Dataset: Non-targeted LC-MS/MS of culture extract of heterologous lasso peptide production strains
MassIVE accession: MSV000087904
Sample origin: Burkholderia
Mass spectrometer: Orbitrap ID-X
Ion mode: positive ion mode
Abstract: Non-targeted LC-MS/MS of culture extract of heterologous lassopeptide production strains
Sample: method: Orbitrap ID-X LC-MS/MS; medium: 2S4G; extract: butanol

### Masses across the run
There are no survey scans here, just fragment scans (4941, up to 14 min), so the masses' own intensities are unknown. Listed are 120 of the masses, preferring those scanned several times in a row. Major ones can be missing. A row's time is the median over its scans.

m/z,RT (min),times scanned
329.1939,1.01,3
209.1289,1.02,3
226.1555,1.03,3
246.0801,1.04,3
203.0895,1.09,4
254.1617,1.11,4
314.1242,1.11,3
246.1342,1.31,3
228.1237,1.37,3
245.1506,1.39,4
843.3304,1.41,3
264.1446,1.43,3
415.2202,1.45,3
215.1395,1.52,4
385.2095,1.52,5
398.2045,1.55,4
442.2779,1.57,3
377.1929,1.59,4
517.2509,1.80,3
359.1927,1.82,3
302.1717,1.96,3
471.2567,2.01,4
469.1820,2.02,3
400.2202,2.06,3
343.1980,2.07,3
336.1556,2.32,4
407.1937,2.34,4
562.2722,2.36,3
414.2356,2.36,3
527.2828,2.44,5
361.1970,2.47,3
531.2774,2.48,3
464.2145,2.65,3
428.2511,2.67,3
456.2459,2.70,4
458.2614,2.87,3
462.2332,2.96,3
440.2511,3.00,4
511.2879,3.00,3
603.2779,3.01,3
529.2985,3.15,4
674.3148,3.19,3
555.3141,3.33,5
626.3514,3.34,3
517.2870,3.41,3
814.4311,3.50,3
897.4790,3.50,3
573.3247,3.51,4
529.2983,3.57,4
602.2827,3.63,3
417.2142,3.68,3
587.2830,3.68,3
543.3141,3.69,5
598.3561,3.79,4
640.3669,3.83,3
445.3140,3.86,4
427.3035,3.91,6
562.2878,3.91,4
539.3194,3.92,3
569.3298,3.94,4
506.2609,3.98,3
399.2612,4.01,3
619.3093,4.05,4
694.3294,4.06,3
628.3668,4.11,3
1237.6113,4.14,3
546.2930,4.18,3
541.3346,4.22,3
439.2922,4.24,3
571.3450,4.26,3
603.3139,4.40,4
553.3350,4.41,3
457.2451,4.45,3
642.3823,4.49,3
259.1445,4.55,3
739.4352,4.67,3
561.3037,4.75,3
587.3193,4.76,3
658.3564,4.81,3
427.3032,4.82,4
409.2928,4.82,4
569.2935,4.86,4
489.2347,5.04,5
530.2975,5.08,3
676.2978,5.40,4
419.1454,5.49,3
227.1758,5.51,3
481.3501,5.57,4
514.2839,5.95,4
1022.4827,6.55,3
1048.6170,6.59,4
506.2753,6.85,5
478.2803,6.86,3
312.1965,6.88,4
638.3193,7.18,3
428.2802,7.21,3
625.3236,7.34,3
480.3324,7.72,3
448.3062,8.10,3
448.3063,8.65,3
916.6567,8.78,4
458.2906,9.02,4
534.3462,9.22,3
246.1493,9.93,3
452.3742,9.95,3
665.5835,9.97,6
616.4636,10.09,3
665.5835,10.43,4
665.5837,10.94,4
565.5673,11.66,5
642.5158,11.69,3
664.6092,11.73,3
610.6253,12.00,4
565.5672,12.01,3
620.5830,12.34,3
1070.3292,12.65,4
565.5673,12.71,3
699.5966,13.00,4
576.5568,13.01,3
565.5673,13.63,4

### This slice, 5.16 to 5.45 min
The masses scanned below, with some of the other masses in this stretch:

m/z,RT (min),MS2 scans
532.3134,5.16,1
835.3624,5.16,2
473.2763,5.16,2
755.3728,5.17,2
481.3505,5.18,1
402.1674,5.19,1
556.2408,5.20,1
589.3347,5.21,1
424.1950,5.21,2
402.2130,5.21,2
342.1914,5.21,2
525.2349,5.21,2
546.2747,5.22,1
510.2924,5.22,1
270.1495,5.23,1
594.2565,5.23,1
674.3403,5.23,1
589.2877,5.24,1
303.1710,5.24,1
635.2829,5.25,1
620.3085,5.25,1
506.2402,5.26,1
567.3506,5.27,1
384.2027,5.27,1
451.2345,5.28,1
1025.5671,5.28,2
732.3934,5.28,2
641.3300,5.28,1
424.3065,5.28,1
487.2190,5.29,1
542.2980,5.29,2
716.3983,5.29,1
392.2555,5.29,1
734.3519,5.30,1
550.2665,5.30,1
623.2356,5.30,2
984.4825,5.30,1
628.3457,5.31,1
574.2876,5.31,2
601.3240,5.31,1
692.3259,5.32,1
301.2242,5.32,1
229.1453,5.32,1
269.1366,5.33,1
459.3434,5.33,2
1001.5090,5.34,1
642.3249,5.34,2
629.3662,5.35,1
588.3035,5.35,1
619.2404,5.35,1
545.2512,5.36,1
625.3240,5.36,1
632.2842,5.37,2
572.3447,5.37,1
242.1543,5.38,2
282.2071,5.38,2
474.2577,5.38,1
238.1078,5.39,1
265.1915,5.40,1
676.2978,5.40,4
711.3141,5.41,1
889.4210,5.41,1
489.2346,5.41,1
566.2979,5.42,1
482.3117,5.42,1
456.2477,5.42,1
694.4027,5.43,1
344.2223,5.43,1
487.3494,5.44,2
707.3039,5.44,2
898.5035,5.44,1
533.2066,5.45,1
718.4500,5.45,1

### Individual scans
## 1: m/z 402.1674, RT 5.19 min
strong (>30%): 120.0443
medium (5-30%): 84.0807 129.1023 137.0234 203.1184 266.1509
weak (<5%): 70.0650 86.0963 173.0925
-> Low-mass fragments fit 129.1023 C6H13N2O+, 84.0807 C5H10N+. Formula: undetermined. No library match.

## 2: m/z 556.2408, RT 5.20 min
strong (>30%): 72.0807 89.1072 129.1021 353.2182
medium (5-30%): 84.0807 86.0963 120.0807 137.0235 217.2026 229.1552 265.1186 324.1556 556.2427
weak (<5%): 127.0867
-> Ion C27H34N5O8+, likely [M+H]+ of C27H33N5O8; structure open. Estimated probability 0.76.
Annotated peaks:
  72.0807 C4H10N+
  84.0807 C5H10N+
  86.0963 C5H12N+
  89.1072 C4H13N2+
  120.0807 C8H10N+
  127.0867 C6H11N2O+
  129.1021 C6H13N2O+
  137.0235 C7H5O3+
  217.2026 C10H25N4O+
  229.1552 C11H21N2O3+
  265.1186 C13H17N2O4+
  324.1556 C15H22N3O5+
  353.2182 C17H29N4O4+
  556.2427 C27H34N5O8+ precursor

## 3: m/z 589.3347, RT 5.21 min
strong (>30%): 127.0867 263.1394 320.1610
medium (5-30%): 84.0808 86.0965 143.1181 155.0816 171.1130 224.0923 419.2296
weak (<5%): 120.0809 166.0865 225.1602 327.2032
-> Ion formula probably C29H45N6O7+. Another ion of the same compound would help confirm this. Estimated probability 0.61.
Annotated peaks:
  84.0808 C5H10N+
  86.0965 C5H12N+
  127.0867 C6H11N2O+
  143.1181 C7H15N2O+
  155.0816 C7H11N2O2+
  171.1130 C8H15N2O2+
  263.1394 C14H19N2O3+
  320.1610 C16H22N3O4+
  327.2032 C15H27N4O4+
  419.2296 C21H31N4O5+

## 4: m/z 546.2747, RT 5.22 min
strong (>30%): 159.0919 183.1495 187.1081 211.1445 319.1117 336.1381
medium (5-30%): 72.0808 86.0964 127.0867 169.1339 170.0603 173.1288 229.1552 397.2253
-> Ion formula probably C27H40N5O5S+. Estimated probability 0.83.
Structure candidates for C27H39N5O5S [M+H]+, most likely first:
  CCC(C)C(NC(=O)C1CCCN1)C(=O)NC(Cc1c[nH]c2ccccc12)C(=O)NC(CCSC)C(=O)O (in silico): 0.05
  CSCCC(NC(=O)C(Cc1c[nH]c2ccccc12)NC(=O)C(CC(C)C)NC(=O)C1CCCN1)C(=O)O (in silico): 0.05
  not listed: 0.90
Annotated peaks:
  72.0808 C4H10N+
  86.0964 C5H12N+
  127.0867 C6H11N2O+
  159.0919 C10H11N2+
  169.1339 C9H17N2O+
  173.1288 C8H17N2O2+
  183.1495 C10H19N2O+
  187.1081 C8H15N2O3+
  211.1445 C11H19N2O2+
  229.1552 C11H21N2O3+
  319.1117 C16H19N2O3S+

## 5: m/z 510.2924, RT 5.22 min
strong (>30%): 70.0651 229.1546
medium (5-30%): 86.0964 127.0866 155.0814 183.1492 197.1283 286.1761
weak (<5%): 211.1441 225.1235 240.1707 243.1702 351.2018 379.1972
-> Ion C24H40N5O7+, likely [M+H]+ of C24H39N5O7; structure open. Estimated probability 0.98. Class: Polypeptides.
Annotated peaks:
  70.0651 C4H8N+
  86.0964 C5H12N+
  127.0866 C6H11N2O+
  155.0814 C7H11N2O2+
  183.1492 C10H19N2O+
  197.1283 C10H17N2O2+
  229.1546 C11H21N2O3+
  286.1761 C13H24N3O4+

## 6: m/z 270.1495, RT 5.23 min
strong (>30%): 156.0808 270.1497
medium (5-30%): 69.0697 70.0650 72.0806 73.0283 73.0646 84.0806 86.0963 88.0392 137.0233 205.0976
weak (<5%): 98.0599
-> Ion C17H20NO2+, likely [M]+ of C17H20NO2; structure open. Estimated probability 0.77.
Structure candidates for C17H20NO2 [M]+, most likely first:
  O=C(O)CCCCC[n+]1ccc(-c2ccccc2)cc1 (in silico): 0.16
  not listed: 0.84
Annotated peaks:
  69.0697 C5H9+
  70.0650 C4H8N+
  72.0806 C4H10N+
  73.0283 C3H5O2+
  73.0646 C4H9O+
  84.0806 C5H10N+
  86.0963 C5H12N+
  88.0392 C3H6NO2+
  156.0808 C11H10N+
  270.1497 C17H20NO2+ precursor

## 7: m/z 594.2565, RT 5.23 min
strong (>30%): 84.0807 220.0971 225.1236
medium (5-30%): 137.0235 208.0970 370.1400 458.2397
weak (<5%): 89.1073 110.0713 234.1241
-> Ion formula probably C30H36N5O8+. Estimated probability 0.51.
Annotated peaks:
  84.0807 C5H10N+
  110.0713 C5H8N3+
  137.0235 C7H5O3+
  208.0970 C11H14NO3+
  220.0971 C12H14NO3+
  225.1236 C11H17N2O3+
  234.1241 C12H16N3O2+
  370.1400 C19H20N3O5+
  458.2397 C23H32N5O5+

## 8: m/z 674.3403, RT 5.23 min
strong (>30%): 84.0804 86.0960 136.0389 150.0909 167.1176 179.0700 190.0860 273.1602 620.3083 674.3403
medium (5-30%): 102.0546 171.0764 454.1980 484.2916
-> Losses from the precursor: 3 H2O to 620.3083. Low-mass fragments fit 171.0764 C7H11N2O3+, 102.0546 C4H8NO2+, 86.0960 C5H12N+, 84.0804 C5H10N+. Formula: undetermined. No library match.

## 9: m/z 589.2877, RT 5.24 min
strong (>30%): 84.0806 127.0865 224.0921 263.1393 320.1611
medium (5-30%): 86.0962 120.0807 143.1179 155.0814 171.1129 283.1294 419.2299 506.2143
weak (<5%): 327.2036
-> Low-mass fragments fit 171.1129 C8H15N2O2+, 155.0814 C7H11N2O2+, 143.1179 C7H15N2O+, 127.0865 C6H11N2O+, 120.0807 C8H10N+, 86.0962 C5H12N+, 84.0806 C5H10N+. Formula candidates: C29H41N4O9+, score 0.21. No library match.

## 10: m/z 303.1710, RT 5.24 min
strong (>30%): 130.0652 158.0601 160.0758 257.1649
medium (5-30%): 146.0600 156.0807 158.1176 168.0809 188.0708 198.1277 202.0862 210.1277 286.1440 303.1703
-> Ion C17H23N2O3+, likely [M+H]+ of C17H22N2O3; structure open. Estimated probability 0.76.
Annotated peaks:
  130.0652 C9H8N+
  146.0600 C9H8NO+
  156.0807 C11H10N+
  158.0601 C10H8NO+
  158.1176 C8H16NO2+
  160.0758 C10H10NO+
  168.0809 C12H10N+
  188.0708 C11H10NO2+
  198.1277 C14H16N+
  202.0862 C12H12NO2+
  210.1277 C15H16N+ (C2H7NO3 lost)
  257.1649 C16H21N2O+ (CH2O2 lost)
  286.1440 C17H20NO3+ (NH3 lost)
  303.1703 C17H23N2O3+ precursor

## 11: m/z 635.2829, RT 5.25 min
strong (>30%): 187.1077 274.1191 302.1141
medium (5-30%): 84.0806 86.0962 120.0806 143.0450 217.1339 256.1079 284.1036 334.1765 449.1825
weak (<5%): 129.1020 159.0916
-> Low-mass fragments fit 143.0450 C5H7N2O3+, 120.0806 C8H10N+, 86.0962 C5H12N+, 84.0806 C5H10N+. Formula candidates: C32H39N6O8+, score 0.11. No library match.

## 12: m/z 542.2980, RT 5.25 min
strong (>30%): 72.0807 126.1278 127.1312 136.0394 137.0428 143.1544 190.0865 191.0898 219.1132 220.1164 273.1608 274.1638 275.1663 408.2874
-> Ion C28H40N5O6+, likely [M+H]+ of C28H39N5O6; structure open. This scan alone may not settle the call. Estimated probability 0.72.
Annotated peaks:
  72.0807 C4H10N+
  126.1278 C8H16N+
  136.0394 C7H6NO2+
  143.1544 C8H19N2+
  190.0865 C11H12NO2+
  219.1132 C12H15N2O2+
  273.1608 C16H21N2O2+
  275.1663 C20H21N+•

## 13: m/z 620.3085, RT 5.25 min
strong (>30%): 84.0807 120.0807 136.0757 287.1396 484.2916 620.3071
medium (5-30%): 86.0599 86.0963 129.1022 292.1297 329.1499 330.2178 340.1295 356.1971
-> Ion C33H42N5O7+, likely [M+H]+ of C33H41N5O7; structure open. Estimated probability 0.77.
Annotated peaks:
  84.0807 C5H10N+
  86.0599 C4H8NO+
  86.0963 C5H12N+
  120.0807 C8H10N+
  129.1022 C6H13N2O+
  136.0757 C8H10NO+
  287.1396 C16H19N2O3+
  292.1297 C14H18N3O4+
  329.1499 C18H21N2O4+
  330.2178 C19H28N3O2+
  340.1295 C18H18N3O4+
  356.1971 C20H26N3O3+
  484.2916 C26H38N5O4+
  620.3071 C33H42N5O7+ precursor

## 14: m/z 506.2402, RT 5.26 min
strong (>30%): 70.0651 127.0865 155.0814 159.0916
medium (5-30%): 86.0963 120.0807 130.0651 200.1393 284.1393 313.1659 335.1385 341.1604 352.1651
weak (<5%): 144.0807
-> Ion C27H32N5O5+, likely [M+H]+ of C27H31N5O5; structure open. Estimated probability 1.00. Class: Polypeptides.
Structure candidates for C27H31N5O5 [M+H]+, most likely first:
  NCC(=O)N1CCCC1C(=O)NC(Cc1c[nH]c2ccccc12)C(=O)NC(Cc1ccccc1)C(=O)O (in silico): 0.19
  not listed: 0.81
Annotated peaks:
  70.0651 C4H8N+
  86.0963 C5H12N+
  120.0807 C8H10N+
  127.0865 C6H11N2O+
  130.0651 C9H8N+
  144.0807 C10H10N+
  155.0814 C7H11N2O2+
  159.0916 C10H11N2+
  200.1393 C9H18N3O2+
  284.1393 C16H18N3O2+
  313.1659 C17H21N4O2+
  335.1385 C20H19N2O3+
  341.1604 C18H21N4O3+
  352.1651 C20H22N3O3+

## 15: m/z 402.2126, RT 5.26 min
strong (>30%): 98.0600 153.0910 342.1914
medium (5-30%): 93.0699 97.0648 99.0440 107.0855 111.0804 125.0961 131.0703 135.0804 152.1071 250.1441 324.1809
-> Ion formula C19H32NO8+; adduct and structure open. Estimated probability 0.97.
Annotated peaks:
  93.0699 C7H9+
  97.0648 C6H9O+
  98.0600 C5H8NO+
  99.0440 C5H7O2+
  107.0855 C8H11+
  111.0804 C7H11O+
  125.0961 C8H13O+
  131.0703 C6H11O3+
  135.0804 C9H11O+
  152.1071 C9H14NO+
  153.0910 C9H13O2+
  250.1441 C14H20NO3+
  324.1809 C17H26NO5+ (C2H6O3 lost)
  342.1914 C17H28NO6+ (C2H4O2 lost)

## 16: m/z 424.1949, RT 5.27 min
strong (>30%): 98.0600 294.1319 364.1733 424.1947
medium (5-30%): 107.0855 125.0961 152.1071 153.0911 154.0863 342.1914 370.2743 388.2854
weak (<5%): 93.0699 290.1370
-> Ion formula C19H31NNaO8+; adduct and structure open. Another ion of the same compound would help confirm this. Estimated probability 0.95.
Annotated peaks:
  93.0699 C7H9+
  98.0600 C5H8NO+
  107.0855 C8H11+
  125.0961 C8H13O+
  152.1071 C9H14NO+
  153.0911 C9H13O2+
  154.0863 C8H12NO2+
  290.1370 C14H21NNaO4+
  294.1319 C13H21NNaO5+
  342.1914 C17H28NO6+ (C2H3NaO2 lost)
  364.1733 C17H27NNaO6+ (C2H4O2 lost)
  424.1947 C19H31NNaO8+ precursor

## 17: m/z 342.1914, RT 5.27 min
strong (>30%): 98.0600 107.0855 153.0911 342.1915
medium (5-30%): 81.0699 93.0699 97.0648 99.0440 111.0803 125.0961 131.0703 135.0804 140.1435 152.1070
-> Ion formula C17H28NO6+; adduct and structure open. Estimated probability 0.96.
Annotated peaks:
  81.0699 C6H9+
  93.0699 C7H9+
  97.0648 C6H9O+
  98.0600 C5H8NO+
  99.0440 C5H7O2+
  107.0855 C8H11+
  111.0803 C7H11O+
  125.0961 C8H13O+
  131.0703 C6H11O3+
  135.0804 C9H11O+
  140.1435 C9H18N+
  152.1070 C9H14NO+
  153.0911 C9H13O2+
  342.1915 C17H28NO6+ precursor

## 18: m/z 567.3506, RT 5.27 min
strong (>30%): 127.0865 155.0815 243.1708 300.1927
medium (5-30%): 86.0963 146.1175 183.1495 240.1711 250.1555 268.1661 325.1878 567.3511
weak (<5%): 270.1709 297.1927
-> Ion C27H47N6O7+, likely [M+H]+ of C27H46N6O7; structure open. Estimated probability 0.73.
Annotated peaks:
  86.0963 C5H12N+
  127.0865 C6H11N2O+
  146.1175 C7H16NO2+
  155.0815 C7H11N2O2+
  183.1495 C10H19N2O+
  240.1711 C12H22N3O2+
  243.1708 C12H23N2O3+
  250.1555 C13H20N3O2+
  268.1661 C13H22N3O3+
  297.1927 C14H25N4O3+
  300.1927 C14H26N3O4+
  325.1878 C15H25N4O4+
  567.3511 C27H47N6O7+ precursor

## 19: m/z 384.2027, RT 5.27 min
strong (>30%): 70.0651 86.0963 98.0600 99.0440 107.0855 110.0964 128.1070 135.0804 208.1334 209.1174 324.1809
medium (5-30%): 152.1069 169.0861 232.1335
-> Ion formula probably C19H30NO7+. Estimated probability 0.59.
Annotated peaks:
  70.0651 C4H8N+
  86.0963 C5H12N+
  98.0600 C5H8NO+
  99.0440 C5H7O2+
  107.0855 C8H11+
  110.0964 C7H12N+
  128.1070 C7H14NO+
  135.0804 C9H11O+
  152.1069 C9H14NO+
  169.0861 C9H13O3+
  208.1334 C12H18NO2+
  209.1174 C12H17O3+
  232.1335 C14H18NO2+
  324.1809 C17H26NO5+ (C2H4O2 lost)

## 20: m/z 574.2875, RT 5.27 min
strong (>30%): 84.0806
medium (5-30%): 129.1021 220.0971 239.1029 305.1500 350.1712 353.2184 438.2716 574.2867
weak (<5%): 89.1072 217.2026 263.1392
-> Ion formula probably C28H40N5O8+. Estimated probability 0.51.
Annotated peaks:
  84.0806 C5H10N+
  129.1021 C6H13N2O+
  217.2026 C10H25N4O+
  220.0971 C12H14NO3+
  239.1029 C11H15N2O4+
  305.1500 C16H21N2O4+
  350.1712 C17H24N3O5+
  438.2716 C21H36N5O5+
  574.2867 C28H40N5O8+ precursor

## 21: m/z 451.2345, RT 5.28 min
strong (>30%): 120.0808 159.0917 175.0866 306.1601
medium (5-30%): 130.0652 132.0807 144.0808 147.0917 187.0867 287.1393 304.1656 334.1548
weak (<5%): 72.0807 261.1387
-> Tentatively CC(C)C(NC(=O)C(Cc1c[nH]c2ccccc12)NC(=O)C(N)Cc1ccccc1)C(=O)O or a related isomer (C25H30N4O4, [M+H]+). Estimated probability 0.53.
Annotated peaks:
  120.0808 C8H10N+
  130.0652 C9H8N+
  132.0807 C9H10N+
  144.0808 C10H10N+
  147.0917 C9H11N2+
  159.0917 C10H11N2+
  175.0866 C10H11N2O+
  187.0867 C11H11N2O+
  287.1393 C16H19N2O3+
  304.1656 C16H22N3O3+
  306.1601 C19H20N3O+
  334.1548 C20H20N3O2+

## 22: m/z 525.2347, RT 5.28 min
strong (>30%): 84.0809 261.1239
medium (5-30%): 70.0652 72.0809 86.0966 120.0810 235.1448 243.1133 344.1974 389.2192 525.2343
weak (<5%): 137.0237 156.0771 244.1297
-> Low-mass fragments fit 120.0810 C8H10N+, 86.0966 C5H12N+, 84.0809 C5H10N+, 72.0809 C4H10N+, 70.0652 C4H8N+. Formula candidates: C27H33N4O7+, score 0.23. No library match.

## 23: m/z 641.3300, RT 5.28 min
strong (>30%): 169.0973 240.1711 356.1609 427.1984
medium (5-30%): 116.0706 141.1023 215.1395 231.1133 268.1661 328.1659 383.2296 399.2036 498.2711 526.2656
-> Ion C32H45N6O8+, likely [M+H]+ of C32H44N6O8; structure open. Estimated probability 0.99.
Annotated peaks:
  116.0706 C5H10NO2+
  141.1023 C7H13N2O+
  169.0973 C8H13N2O2+
  215.1395 C10H19N2O3+
  231.1133 C13H15N2O2+
  240.1711 C12H22N3O2+
  268.1661 C13H22N3O3+
  328.1659 C18H22N3O3+
  356.1609 C19H22N3O4+
  383.2296 C18H31N4O5+
  399.2036 C21H27N4O4+
  427.1984 C22H27N4O5+
  498.2711 C26H36N5O5+
  526.2656 C27H36N5O6+

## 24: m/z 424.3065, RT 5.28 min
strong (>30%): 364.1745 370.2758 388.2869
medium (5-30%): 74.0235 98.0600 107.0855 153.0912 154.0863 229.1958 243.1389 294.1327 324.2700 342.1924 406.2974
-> Ion C24H42NO5+, likely [M+H]+ of C24H41NO5; structure open.

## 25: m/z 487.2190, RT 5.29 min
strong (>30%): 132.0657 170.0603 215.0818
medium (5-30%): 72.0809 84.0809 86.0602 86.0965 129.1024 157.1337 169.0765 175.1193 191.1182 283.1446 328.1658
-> Low-mass fragments fit 157.1337 C8H17N2O+, 132.0657 C5H10NO3+, 129.1024 C6H13N2O+, 86.0965 C5H12N+, 86.0602 C4H8NO+, 84.0809 C5H10N+, 72.0809 C4H10N+. Formula candidates: C24H31N4O7+, score 0.29. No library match.

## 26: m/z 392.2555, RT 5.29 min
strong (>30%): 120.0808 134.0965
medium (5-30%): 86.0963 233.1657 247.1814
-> Ion C21H34N3O4+, likely [M+H]+ of C21H33N3O4; structure open. Estimated probability 0.99.
Annotated peaks:
  86.0963 C5H12N+
  120.0808 C8H10N+
  134.0965 C9H12N+
  233.1657 C14H21N2O+
  247.1814 C15H23N2O+

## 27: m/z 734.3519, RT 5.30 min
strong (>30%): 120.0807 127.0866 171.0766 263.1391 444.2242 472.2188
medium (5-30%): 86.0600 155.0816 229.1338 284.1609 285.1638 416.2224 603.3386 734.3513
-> Ion C37H48N7O9+, likely [M+H]+ of C37H47N7O9; structure open. Estimated probability 0.99.
Annotated peaks:
  86.0600 C4H8NO+
  120.0807 C8H10N+
  127.0866 C6H11N2O+
  155.0816 C7H11N2O2+
  171.0766 C7H11N2O3+
  229.1338 C14H17N2O+
  263.1391 C14H19N2O3+
  285.1638 C22H21+
  416.2224 C27H30NO3+
  472.2188 C23H30N5O6+
  734.3513 C37H48N7O9+ precursor

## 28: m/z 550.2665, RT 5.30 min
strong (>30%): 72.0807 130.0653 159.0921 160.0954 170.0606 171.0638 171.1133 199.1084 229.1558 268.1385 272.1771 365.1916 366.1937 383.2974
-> Ion formula probably C29H36N5O6+. Estimated probability 0.57.
Annotated peaks:
  72.0807 C4H10N+
  130.0653 C9H8N+
  159.0921 C10H11N2+
  170.0606 C11H8NO+
  171.0638 C6H9N3O3+•
  171.1133 C8H15N2O2+
  199.1084 C9H15N2O3+
  229.1558 C11H21N2O3+
  272.1771 C18H24O2+•
  366.1937 C20H24N5O2+

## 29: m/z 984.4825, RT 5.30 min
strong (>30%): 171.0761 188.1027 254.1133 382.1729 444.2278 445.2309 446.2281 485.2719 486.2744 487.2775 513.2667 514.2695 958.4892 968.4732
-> Low-mass fragments fit 171.0761 C7H11N2O3+. Formula: undetermined. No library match.

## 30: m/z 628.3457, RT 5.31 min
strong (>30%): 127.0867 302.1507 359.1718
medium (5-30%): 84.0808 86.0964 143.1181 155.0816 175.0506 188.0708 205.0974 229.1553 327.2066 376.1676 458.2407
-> Low-mass fragments fit 155.0816 C7H11N2O2+, 143.1181 C7H15N2O+, 127.0867 C6H11N2O+, 86.0964 C5H12N+, 84.0808 C5H10N+. Formula: undetermined. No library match.

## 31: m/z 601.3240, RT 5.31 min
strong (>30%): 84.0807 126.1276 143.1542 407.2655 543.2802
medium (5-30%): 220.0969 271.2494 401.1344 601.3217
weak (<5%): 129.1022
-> Low-mass fragments fit 143.1542 C8H19N2+, 126.1276 C8H16N+, 84.0807 C5H10N+. Formula candidates: C31H45N4O8+, score 0.20. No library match.

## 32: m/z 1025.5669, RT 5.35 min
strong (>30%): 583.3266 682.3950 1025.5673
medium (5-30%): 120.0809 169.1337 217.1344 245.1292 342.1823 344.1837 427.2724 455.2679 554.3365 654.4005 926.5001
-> Ion formula probably C50H77N10O13+. Estimated probability 0.51.
Annotated peaks:
  120.0809 C8H10N+
  169.1337 C9H17N2O+
  217.1344 C13H17N2O+
  245.1292 C14H17N2O2+
  342.1823 C19H24N3O3+
  344.1837 C16H22N7O2+
  926.5001 C45H68N9O12+ (C5H9NO lost)
  1025.5673 C50H77N10O13+ precursor

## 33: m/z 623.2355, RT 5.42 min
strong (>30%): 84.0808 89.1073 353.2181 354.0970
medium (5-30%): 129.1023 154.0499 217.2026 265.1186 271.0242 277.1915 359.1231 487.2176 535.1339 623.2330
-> Low-mass fragments fit 154.0499 C7H8NO3+, 129.1023 C6H13N2O+, 89.1073 C4H13N2+, 84.0808 C5H10N+. Formula candidates: C31H35N4O10+, score 0.12. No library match.

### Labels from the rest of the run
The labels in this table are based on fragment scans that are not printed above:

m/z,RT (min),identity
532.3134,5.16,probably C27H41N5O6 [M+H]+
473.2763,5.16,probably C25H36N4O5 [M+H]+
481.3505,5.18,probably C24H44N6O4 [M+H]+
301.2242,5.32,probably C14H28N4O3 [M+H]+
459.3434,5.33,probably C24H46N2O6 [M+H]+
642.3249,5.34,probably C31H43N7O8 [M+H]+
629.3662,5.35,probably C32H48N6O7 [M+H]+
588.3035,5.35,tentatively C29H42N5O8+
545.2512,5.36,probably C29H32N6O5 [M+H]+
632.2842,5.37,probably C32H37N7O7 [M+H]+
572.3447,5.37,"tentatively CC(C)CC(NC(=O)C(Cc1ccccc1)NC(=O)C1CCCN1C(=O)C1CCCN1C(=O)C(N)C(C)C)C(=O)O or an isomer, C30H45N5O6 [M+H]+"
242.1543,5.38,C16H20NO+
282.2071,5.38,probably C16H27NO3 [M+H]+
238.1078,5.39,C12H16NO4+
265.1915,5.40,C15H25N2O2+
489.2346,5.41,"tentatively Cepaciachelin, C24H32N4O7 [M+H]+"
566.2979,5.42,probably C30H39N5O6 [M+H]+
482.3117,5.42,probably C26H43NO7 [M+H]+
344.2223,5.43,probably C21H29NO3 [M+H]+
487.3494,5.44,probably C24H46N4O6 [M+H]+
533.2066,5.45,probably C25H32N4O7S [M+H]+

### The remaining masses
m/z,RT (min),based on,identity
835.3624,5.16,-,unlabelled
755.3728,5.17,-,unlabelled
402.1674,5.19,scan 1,unlabelled
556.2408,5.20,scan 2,probably C27H33N5O8 [M+H]+
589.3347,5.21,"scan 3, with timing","tentatively C29H45N6O7+, though it may just be [M+Na]+ of the molecule that gives 567.3506 (C27H46N6O7)"
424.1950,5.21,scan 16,probably C19H31NNaO8+
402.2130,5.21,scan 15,C19H32NO8+
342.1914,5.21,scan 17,C17H28NO6+
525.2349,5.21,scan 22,unlabelled
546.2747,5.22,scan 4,tentatively C27H40N5O5S+
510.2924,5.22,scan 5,probably C24H39N5O7 [M+H]+
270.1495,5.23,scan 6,probably C17H20NO2 [M]+
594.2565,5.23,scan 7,tentatively C30H36N5O8+
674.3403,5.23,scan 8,unlabelled
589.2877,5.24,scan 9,unlabelled
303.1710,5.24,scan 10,probably C17H22N2O3 [M+H]+
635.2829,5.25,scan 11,unlabelled
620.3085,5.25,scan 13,probably C33H41N5O7 [M+H]+
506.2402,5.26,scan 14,probably C27H31N5O5 [M+H]+
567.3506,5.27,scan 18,probably C27H46N6O7 [M+H]+
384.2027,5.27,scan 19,tentatively C19H30NO7+
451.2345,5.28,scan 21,"tentatively CC(C)C(NC(=O)C(Cc1c[nH]c2ccccc12)NC(=O)C(N)Cc1ccccc1)C(=O)O or an isomer, C25H30N4O4 [M+H]+"
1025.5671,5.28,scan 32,tentatively C50H77N10O13+
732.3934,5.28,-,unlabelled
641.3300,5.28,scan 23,probably C32H44N6O8 [M+H]+
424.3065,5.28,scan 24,probably C24H41NO5 [M+H]+
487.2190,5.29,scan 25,unlabelled
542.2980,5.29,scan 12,probably C28H39N5O6 [M+H]+
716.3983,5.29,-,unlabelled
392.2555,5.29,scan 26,probably C21H33N3O4 [M+H]+
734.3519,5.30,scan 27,probably C37H47N7O9 [M+H]+
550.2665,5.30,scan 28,tentatively C29H36N5O6+
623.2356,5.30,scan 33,unlabelled
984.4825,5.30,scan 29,unlabelled
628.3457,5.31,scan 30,unlabelled
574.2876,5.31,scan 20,tentatively C28H40N5O8+
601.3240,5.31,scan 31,unlabelled
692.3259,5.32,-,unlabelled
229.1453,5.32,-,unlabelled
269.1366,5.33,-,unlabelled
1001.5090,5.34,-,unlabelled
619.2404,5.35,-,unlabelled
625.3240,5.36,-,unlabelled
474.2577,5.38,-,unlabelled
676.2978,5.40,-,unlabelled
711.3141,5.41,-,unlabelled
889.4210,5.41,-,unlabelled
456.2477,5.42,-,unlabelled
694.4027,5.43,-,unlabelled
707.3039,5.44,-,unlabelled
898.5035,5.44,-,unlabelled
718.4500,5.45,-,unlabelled